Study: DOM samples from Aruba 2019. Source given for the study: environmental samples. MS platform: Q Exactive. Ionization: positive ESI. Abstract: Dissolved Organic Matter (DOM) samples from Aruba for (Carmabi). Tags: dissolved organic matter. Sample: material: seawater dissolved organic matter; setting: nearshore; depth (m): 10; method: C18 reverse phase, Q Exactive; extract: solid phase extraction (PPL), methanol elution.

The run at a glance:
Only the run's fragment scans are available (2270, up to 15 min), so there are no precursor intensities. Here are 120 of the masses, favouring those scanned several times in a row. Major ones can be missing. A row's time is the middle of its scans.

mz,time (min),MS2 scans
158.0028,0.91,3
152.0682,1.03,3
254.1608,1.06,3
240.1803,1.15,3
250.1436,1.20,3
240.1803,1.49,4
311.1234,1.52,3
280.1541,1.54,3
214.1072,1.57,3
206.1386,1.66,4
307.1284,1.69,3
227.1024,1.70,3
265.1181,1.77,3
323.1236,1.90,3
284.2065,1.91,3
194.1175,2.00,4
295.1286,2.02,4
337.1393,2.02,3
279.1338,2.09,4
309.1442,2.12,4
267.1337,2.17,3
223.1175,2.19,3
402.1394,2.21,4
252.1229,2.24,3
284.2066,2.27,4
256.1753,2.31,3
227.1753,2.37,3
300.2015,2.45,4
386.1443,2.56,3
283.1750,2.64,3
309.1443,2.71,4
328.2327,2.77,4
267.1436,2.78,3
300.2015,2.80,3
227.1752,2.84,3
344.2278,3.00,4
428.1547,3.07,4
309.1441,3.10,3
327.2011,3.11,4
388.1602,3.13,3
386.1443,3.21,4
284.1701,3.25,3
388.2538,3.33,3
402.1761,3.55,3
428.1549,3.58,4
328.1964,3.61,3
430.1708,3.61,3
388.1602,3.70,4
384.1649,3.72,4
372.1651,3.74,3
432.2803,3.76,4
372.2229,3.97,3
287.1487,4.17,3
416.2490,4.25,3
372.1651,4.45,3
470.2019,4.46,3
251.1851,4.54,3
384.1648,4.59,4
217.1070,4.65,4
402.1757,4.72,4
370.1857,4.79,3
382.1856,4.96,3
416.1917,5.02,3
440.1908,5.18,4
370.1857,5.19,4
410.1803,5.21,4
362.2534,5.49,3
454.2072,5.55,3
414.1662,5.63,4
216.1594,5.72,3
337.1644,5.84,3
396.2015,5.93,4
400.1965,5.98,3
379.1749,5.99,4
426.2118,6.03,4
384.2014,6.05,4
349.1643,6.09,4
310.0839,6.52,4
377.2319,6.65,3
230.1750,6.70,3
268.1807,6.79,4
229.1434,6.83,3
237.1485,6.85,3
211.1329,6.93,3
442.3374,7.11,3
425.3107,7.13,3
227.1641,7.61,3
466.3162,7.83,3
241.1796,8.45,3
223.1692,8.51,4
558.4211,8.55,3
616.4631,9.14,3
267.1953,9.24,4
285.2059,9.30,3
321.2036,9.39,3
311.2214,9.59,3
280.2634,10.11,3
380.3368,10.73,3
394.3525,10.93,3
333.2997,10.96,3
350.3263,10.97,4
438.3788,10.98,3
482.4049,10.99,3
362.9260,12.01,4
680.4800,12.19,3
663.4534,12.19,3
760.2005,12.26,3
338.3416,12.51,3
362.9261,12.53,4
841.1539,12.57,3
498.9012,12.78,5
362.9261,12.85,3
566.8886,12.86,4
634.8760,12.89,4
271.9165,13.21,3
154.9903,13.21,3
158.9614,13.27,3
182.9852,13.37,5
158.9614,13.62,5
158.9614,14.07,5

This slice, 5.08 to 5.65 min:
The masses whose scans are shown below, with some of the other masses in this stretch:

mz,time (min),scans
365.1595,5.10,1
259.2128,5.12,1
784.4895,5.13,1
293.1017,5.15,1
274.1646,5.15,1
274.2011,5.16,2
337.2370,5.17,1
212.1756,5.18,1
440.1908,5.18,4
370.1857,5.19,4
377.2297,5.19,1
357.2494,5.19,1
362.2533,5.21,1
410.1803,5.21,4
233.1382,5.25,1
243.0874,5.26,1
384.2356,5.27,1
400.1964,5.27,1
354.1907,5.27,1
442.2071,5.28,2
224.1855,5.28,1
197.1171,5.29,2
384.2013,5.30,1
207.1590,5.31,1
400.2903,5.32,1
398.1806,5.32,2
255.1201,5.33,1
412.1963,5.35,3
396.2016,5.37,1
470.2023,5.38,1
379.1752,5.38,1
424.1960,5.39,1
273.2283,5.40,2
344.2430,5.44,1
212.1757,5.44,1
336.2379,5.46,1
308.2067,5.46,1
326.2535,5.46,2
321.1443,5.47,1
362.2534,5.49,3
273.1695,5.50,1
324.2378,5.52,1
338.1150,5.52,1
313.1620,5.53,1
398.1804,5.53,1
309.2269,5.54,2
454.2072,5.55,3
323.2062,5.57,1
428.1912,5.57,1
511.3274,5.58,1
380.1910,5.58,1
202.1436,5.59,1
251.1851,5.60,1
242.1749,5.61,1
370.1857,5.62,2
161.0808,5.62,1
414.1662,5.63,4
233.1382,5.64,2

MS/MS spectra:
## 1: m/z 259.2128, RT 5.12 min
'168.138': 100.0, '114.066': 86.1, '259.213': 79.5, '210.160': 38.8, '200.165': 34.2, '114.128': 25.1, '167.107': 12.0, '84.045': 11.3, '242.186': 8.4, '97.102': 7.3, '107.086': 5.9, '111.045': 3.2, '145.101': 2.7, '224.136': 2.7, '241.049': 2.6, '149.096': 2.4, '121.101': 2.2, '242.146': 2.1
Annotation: Assigned product ions: 210.160 C11H20N3O+, 168.138 C10H18NO+, 114.066 C4H8N3O+. C12H27N4O2+; most likely C12H26N4O2 as [M+H]+. No structure assigned.

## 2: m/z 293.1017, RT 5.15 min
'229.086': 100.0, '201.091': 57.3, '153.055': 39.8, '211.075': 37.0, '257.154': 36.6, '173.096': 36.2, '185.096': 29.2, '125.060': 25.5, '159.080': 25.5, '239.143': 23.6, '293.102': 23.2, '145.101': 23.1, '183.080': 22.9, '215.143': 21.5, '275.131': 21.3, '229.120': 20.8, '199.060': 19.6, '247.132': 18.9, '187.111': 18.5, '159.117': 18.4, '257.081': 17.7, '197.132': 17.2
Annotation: Fragment formulas: 229.086 C14H13O3+, 201.091 C13H13O2+. C15H17O6+; most likely C15H16O6 as [M+H]+. No structure assigned.

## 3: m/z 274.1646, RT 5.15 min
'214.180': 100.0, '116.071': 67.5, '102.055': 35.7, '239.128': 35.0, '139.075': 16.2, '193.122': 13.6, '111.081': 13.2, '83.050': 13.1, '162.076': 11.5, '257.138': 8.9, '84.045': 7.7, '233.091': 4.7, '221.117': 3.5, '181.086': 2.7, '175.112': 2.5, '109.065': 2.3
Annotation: Composition C13H24NO5+; not identified further.

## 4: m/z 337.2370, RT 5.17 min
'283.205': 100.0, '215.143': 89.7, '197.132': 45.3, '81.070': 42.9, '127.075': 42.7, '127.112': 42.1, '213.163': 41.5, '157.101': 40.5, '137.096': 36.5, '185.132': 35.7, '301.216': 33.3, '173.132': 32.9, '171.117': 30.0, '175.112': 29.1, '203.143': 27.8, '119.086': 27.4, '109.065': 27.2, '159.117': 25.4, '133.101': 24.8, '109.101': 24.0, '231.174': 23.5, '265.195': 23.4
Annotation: Assigned ions: 283.205 C20H27O+, 81.070 C6H9+. Composition C20H33O4+; not identified further.

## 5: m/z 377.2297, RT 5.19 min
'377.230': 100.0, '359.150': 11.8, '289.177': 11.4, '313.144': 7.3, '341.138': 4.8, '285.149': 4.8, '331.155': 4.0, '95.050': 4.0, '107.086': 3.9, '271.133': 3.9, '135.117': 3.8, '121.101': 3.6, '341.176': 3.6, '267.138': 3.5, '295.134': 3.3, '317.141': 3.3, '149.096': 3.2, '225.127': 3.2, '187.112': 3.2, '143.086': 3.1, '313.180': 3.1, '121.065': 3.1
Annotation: Small ions: 149.096 C10H13O+, 135.117 C10H15+, 121.101 C9H13+, 107.086 C8H11+, 95.050 C6H7O+. No formula scored well. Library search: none.

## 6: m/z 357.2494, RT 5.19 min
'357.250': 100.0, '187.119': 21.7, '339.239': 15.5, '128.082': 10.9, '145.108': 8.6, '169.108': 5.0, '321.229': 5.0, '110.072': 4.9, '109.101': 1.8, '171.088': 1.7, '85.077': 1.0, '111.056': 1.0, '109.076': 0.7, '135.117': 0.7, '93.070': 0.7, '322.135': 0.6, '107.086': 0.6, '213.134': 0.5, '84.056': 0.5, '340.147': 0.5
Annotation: Ion formula probably C17H33N4O4+.

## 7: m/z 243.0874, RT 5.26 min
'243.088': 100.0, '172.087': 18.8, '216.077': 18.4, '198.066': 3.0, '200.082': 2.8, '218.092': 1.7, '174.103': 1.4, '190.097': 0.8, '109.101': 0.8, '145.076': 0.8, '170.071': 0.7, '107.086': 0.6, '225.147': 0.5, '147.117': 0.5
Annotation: [M+H]+, C12H10N4O2, Cc1cc2nc3[nH]c(=O)[nH]c(=O)c3nc2cc1C, lumichrome [level 2] No standard was run, so an isomer is possible. Compound class: Organoheterocyclic compounds > Pteridines and derivatives.

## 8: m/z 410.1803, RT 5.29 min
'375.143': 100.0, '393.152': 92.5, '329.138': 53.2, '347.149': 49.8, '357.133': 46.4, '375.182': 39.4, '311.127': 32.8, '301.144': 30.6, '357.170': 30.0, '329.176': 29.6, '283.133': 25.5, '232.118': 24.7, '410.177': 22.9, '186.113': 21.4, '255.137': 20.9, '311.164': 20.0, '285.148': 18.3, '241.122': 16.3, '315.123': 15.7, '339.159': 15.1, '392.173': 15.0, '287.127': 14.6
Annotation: Peaks explained: 375.143 C20H23O7+, 347.149 C19H23O6+, 329.138 C19H21O5+. Composition C20H28NO8+; not identified further.

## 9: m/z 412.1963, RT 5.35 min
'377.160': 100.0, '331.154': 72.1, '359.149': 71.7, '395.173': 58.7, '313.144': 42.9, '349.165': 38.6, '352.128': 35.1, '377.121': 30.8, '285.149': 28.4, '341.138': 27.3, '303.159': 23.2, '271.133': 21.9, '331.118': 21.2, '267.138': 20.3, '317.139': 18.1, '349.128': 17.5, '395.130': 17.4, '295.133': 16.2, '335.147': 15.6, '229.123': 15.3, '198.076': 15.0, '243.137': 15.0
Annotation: C20H30NO8+; most likely C20H26O8 as [M+NH4]+. No structure assigned.

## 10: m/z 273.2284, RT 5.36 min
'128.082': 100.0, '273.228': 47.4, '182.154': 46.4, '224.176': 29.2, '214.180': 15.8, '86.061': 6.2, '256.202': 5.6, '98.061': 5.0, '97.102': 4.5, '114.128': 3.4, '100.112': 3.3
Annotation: C13H29N4O2+; most likely C13H28N4O2 as [M+H]+. No structure assigned.
Ranked candidates for C13H28N4O2 [M+H]+: 3-carbamimidamido-N-(2-methoxyheptyl)-2-methylpropanamide, CCCCCC(CNC(=O)C(C)CNC(=N)N)OC 0.21 | CCCCCC(CNC(=O)C(C)CNC=NN)OC 0.17 | other 0.62

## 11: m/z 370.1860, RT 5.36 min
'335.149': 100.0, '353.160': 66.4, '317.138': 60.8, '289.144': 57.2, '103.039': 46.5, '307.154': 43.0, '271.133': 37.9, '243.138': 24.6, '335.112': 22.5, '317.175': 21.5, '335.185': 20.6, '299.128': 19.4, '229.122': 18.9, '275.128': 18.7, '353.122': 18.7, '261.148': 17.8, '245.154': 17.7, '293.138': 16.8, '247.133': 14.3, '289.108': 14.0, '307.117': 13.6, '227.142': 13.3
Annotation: C18H28NO7+; most likely C18H24O7 as [M+NH4]+. No structure assigned.

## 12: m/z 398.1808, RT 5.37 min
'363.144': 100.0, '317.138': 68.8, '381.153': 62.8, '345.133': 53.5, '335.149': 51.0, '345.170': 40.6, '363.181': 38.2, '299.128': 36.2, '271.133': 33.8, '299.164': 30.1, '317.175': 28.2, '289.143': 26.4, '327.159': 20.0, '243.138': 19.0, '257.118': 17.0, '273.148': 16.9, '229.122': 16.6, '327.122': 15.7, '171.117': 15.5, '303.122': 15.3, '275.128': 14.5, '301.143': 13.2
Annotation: C19H28NO8+; most likely C19H24O8 as [M+NH4]+. No structure assigned.

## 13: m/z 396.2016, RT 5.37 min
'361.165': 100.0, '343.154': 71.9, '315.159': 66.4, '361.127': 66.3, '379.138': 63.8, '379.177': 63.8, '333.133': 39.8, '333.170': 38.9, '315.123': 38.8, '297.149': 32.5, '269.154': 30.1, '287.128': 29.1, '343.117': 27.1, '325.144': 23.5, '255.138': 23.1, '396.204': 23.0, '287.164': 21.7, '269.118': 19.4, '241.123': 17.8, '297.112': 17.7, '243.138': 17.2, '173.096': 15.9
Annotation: C20H30NO7+; most likely C20H26O7 as [M+NH4]+. No structure assigned.

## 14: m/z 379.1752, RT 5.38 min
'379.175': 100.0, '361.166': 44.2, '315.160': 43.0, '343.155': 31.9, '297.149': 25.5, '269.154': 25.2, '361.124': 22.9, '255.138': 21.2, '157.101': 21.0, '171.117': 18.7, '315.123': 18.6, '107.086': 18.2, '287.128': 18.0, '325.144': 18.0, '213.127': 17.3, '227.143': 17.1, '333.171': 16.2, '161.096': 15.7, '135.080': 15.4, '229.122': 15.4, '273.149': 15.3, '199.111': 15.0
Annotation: Comes out with scan 13, and the two masses fit one molecule, C20H26O7, as [M+NH4]+ there and [M+H]+ here. The ion is then C20H27O7+.

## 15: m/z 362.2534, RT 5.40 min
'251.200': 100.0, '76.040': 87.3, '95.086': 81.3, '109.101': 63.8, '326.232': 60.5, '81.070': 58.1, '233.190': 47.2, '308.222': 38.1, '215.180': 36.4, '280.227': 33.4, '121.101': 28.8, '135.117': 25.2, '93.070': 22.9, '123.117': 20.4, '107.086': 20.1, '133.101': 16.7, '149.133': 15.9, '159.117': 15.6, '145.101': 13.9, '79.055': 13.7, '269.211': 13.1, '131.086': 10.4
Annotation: C18H36NO6+; most likely C18H35NO6 as [M+H]+. No structure assigned. Class: Carboxylic acids and derivatives.
Ranked candidates for C18H35NO6 [M+H]+: O=C(O)CNC(=O)CCCCCCCC(O)C(O)CCCCCCO (in silico) 0.16 | other 0.84

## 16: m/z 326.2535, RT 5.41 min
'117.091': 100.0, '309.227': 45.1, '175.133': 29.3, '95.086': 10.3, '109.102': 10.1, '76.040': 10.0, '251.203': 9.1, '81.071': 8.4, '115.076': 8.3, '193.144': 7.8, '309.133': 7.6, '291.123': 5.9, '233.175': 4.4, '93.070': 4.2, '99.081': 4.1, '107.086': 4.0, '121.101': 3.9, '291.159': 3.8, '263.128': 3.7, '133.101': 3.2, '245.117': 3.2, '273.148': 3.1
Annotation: Assigned product ions: 309.227 C15H33O6+, 117.091 C6H13O2+. C15H36NO6+; most likely C15H32O6 as [M+NH4]+. No structure assigned. Class: Organooxygen compounds.

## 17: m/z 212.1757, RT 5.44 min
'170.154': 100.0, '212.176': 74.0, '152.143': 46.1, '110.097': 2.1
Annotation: Assigned ions: 170.154 C10H20NO+, 152.143 C10H18N+. C11H22N3O+; most likely C11H21N3O as [M+H]+. No structure assigned.

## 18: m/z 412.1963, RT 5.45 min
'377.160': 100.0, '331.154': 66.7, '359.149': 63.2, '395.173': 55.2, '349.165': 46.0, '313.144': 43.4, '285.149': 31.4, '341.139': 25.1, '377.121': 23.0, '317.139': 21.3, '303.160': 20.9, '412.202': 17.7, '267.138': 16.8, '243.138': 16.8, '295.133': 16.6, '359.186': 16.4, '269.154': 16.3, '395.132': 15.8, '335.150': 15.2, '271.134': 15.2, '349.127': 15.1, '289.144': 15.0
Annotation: Assigned ions: 377.160 C20H25O7+, 331.154 C19H23O5+. C20H30NO8+; most likely C20H26O8 as [M+NH4]+. No structure assigned.

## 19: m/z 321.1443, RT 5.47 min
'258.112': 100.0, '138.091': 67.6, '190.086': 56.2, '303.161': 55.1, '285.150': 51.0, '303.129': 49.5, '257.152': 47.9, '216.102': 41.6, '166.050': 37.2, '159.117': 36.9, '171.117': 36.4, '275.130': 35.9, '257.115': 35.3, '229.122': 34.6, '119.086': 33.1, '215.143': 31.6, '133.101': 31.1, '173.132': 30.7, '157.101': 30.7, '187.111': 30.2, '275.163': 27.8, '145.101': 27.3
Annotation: Small ions: 171.117 C13H15+, 166.050 C8H8NO3+, 159.117 C12H15+, 138.091 C8H12NO+, 119.086 C9H11+. No formula scored well. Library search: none.

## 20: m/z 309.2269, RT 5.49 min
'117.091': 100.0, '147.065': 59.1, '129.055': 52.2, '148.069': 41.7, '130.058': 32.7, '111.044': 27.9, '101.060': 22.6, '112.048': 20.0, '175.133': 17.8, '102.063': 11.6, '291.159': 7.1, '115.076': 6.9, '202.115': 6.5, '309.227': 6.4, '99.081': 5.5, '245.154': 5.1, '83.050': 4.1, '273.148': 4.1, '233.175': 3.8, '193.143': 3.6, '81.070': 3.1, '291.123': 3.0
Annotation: Elutes with scan 16, and together they fit one molecule, C15H32O6, as [M+NH4]+ there and [M+H]+ here. That would make the ion C15H33O6+.

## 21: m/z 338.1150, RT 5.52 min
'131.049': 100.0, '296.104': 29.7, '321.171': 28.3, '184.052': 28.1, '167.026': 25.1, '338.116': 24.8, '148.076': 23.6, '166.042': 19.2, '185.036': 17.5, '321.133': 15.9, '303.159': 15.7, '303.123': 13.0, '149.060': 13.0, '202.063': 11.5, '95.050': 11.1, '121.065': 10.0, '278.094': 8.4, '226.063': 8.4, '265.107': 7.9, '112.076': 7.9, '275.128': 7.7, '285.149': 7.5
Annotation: Losses from the precursor: C2H2O to 296.104. Tentative formulas, best first: C16H21NO5P+, score 0.52. If right, neutral C16H20NO5P, [M+H]+. Assuming C16H21NO5P+: fragments: 296.104 C14H19NO4P+, 185.036 C8H10O3P+, 148.076 C9H10NO+, 131.049 C9H7O+. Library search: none.

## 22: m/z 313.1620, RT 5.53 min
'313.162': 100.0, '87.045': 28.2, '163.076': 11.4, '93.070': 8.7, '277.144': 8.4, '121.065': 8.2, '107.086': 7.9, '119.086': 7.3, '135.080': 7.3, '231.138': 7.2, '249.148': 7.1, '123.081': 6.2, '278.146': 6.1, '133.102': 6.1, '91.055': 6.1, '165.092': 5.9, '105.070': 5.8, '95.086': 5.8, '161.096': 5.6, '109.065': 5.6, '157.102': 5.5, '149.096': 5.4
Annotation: C14H26NaO6+; most likely C14H26O6 as [M+Na]+. No structure assigned. Class: Fatty Acyls. This ion alone may not settle the call.

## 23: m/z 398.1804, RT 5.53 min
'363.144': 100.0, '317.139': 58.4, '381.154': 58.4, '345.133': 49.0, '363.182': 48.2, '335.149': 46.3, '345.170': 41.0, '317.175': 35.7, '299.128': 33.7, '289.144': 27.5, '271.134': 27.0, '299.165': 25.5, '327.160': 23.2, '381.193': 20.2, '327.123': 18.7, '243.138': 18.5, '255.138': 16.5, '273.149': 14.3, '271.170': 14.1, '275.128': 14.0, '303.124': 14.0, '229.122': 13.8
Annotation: C19H28NO8+; most likely C19H24O8 as [M+NH4]+. No structure assigned.

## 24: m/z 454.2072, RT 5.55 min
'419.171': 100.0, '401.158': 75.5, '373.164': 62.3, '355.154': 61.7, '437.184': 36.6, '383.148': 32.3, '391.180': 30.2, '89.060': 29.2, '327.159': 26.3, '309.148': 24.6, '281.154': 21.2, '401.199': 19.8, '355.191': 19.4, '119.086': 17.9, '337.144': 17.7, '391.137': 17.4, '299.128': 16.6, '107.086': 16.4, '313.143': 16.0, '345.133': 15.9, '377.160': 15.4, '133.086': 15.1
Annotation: C22H32NO9+; most likely C22H28O9 as [M+NH4]+. No structure assigned.

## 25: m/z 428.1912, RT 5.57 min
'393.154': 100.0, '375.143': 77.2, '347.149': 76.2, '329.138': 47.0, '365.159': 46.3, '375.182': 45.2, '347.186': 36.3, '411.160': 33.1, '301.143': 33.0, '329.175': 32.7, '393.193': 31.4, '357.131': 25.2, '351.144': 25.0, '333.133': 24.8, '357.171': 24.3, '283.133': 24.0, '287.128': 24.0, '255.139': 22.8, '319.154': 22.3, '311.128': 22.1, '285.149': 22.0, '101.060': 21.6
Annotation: Assigned ions: 393.154 C20H25O8+, 365.159 C19H25O7+, 351.144 C18H23O7+, 347.149 C19H23O6+, 329.138 C19H21O5+, 301.143 C18H21O4+. C20H30NO9+; most likely C20H26O9 as [M+NH4]+. No structure assigned.

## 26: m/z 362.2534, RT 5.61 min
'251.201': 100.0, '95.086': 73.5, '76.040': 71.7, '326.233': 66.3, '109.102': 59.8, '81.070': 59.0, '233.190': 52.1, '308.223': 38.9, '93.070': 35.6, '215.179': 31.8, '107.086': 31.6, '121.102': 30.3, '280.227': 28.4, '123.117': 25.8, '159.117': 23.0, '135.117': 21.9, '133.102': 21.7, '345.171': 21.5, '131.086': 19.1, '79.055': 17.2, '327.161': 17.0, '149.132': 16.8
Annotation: C18H36NO6+; most likely C18H35NO6 as [M+H]+. No structure assigned.
Ranked candidates for C18H35NO6 [M+H]+: O=C(O)CNC(=O)CCCCCCCC(O)C(O)CCCCCCO (in silico) 0.16 | other 0.84

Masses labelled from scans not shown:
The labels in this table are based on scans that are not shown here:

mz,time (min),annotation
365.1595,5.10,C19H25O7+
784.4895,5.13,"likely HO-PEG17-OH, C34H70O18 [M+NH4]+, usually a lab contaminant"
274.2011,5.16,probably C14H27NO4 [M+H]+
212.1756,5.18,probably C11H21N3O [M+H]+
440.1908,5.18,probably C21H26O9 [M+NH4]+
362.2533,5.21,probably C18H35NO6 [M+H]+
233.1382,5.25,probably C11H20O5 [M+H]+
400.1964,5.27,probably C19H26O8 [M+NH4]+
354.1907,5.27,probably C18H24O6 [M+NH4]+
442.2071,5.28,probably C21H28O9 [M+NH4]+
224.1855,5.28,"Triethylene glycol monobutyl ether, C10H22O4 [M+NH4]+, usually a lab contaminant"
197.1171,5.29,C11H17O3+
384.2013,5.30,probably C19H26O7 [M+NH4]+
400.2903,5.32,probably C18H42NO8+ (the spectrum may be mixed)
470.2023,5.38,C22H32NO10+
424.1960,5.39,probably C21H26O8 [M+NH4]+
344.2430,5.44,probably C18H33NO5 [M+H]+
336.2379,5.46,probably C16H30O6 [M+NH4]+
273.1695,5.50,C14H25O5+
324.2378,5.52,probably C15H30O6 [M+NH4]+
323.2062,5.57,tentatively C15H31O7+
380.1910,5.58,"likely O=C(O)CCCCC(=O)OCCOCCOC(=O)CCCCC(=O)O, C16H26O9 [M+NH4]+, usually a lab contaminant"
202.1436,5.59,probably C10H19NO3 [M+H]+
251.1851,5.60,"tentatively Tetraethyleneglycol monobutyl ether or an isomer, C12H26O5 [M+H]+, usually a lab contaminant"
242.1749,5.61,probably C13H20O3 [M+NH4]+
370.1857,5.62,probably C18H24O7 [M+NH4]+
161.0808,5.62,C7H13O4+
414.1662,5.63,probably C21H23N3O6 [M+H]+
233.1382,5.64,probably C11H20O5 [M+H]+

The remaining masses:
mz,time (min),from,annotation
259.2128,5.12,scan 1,probably C12H26N4O2 [M+H]+
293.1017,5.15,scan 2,probably C15H16O6 [M+H]+
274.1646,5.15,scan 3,C13H24NO5+
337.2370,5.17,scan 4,C20H33O4+
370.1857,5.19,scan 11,probably C18H24O7 [M+NH4]+
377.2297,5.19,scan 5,unknown
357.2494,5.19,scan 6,tentatively C17H33N4O4+
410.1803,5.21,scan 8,C20H28NO8+
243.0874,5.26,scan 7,"putatively lumichrome, C12H10N4O2 [M+H]+"
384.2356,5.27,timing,probably [M+Na]+ of the molecule that gives 362.2533 (C18H35NO6)
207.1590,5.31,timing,"probably [M+H]+ of the molecule that gives 224.1855 (Triethylene glycol monobutyl ether), usually a lab contaminant"
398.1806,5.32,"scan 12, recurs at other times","probably C19H24O8 [M+NH4]+ (perhaps background, or a peak's tail)"
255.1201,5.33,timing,probably [M+Na]+ of the molecule that gives 233.1382 (C11H20O5)
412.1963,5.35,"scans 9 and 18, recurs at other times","probably C20H26O8 [M+NH4]+ (perhaps background, or a peak's tail)"
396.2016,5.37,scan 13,probably C20H26O7 [M+NH4]+
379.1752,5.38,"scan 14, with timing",probably [M+H]+ of the molecule that gives 396.2016 (C20H26O7)
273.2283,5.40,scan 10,probably C13H28N4O2 [M+H]+
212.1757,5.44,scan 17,probably C11H21N3O [M+H]+
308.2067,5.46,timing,probably [M+NH4]+ of the molecule that gives 313.1620 (C14H26O6)
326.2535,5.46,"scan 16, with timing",probably [M+NH4]+ of the molecule that gives 309.2269 (C15H32O6)
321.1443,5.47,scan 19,unknown
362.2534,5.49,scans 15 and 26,probably C18H35NO6 [M+H]+
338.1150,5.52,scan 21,unknown
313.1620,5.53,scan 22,probably C14H26O6 [M+Na]+
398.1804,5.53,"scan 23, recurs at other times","probably C19H24O8 [M+NH4]+ (perhaps background, or a peak's tail)"
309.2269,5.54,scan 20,probably C15H32O6 [M+H]+
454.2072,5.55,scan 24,probably C22H28O9 [M+NH4]+
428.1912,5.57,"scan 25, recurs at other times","probably C20H26O9 [M+NH4]+ (perhaps background, or a peak's tail)"
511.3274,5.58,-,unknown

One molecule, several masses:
- At 5.21 min, 2 masses probably come from one molecule, C18H35NO6: 362.2533 [M+H]+ and 384.2356 [M+Na]+.
- At 5.25 min, 2 masses probably come from one molecule, C11H20O5: 233.1382 [M+H]+ and 255.1201 [M+Na]+.
- At 5.28 min, 2 masses probably come from one molecule, Triethylene glycol monobutyl ether (C10H22O4), usually a lab contaminant: 224.1855 [M+NH4]+ and 207.1590 [M+H]+.
- At 5.37 min, 2 masses probably come from one molecule, C20H26O7: 396.2016 [M+NH4]+ and 379.1752 [M+H]+.
- At 5.53 min, 2 masses probably come from one molecule, C14H26O6: 313.1620 [M+Na]+ and 308.2067 [M+NH4]+.
- At 5.54 min, 2 masses probably come from one molecule, C15H32O6: 309.2269 [M+H]+ and 326.2535 [M+NH4]+.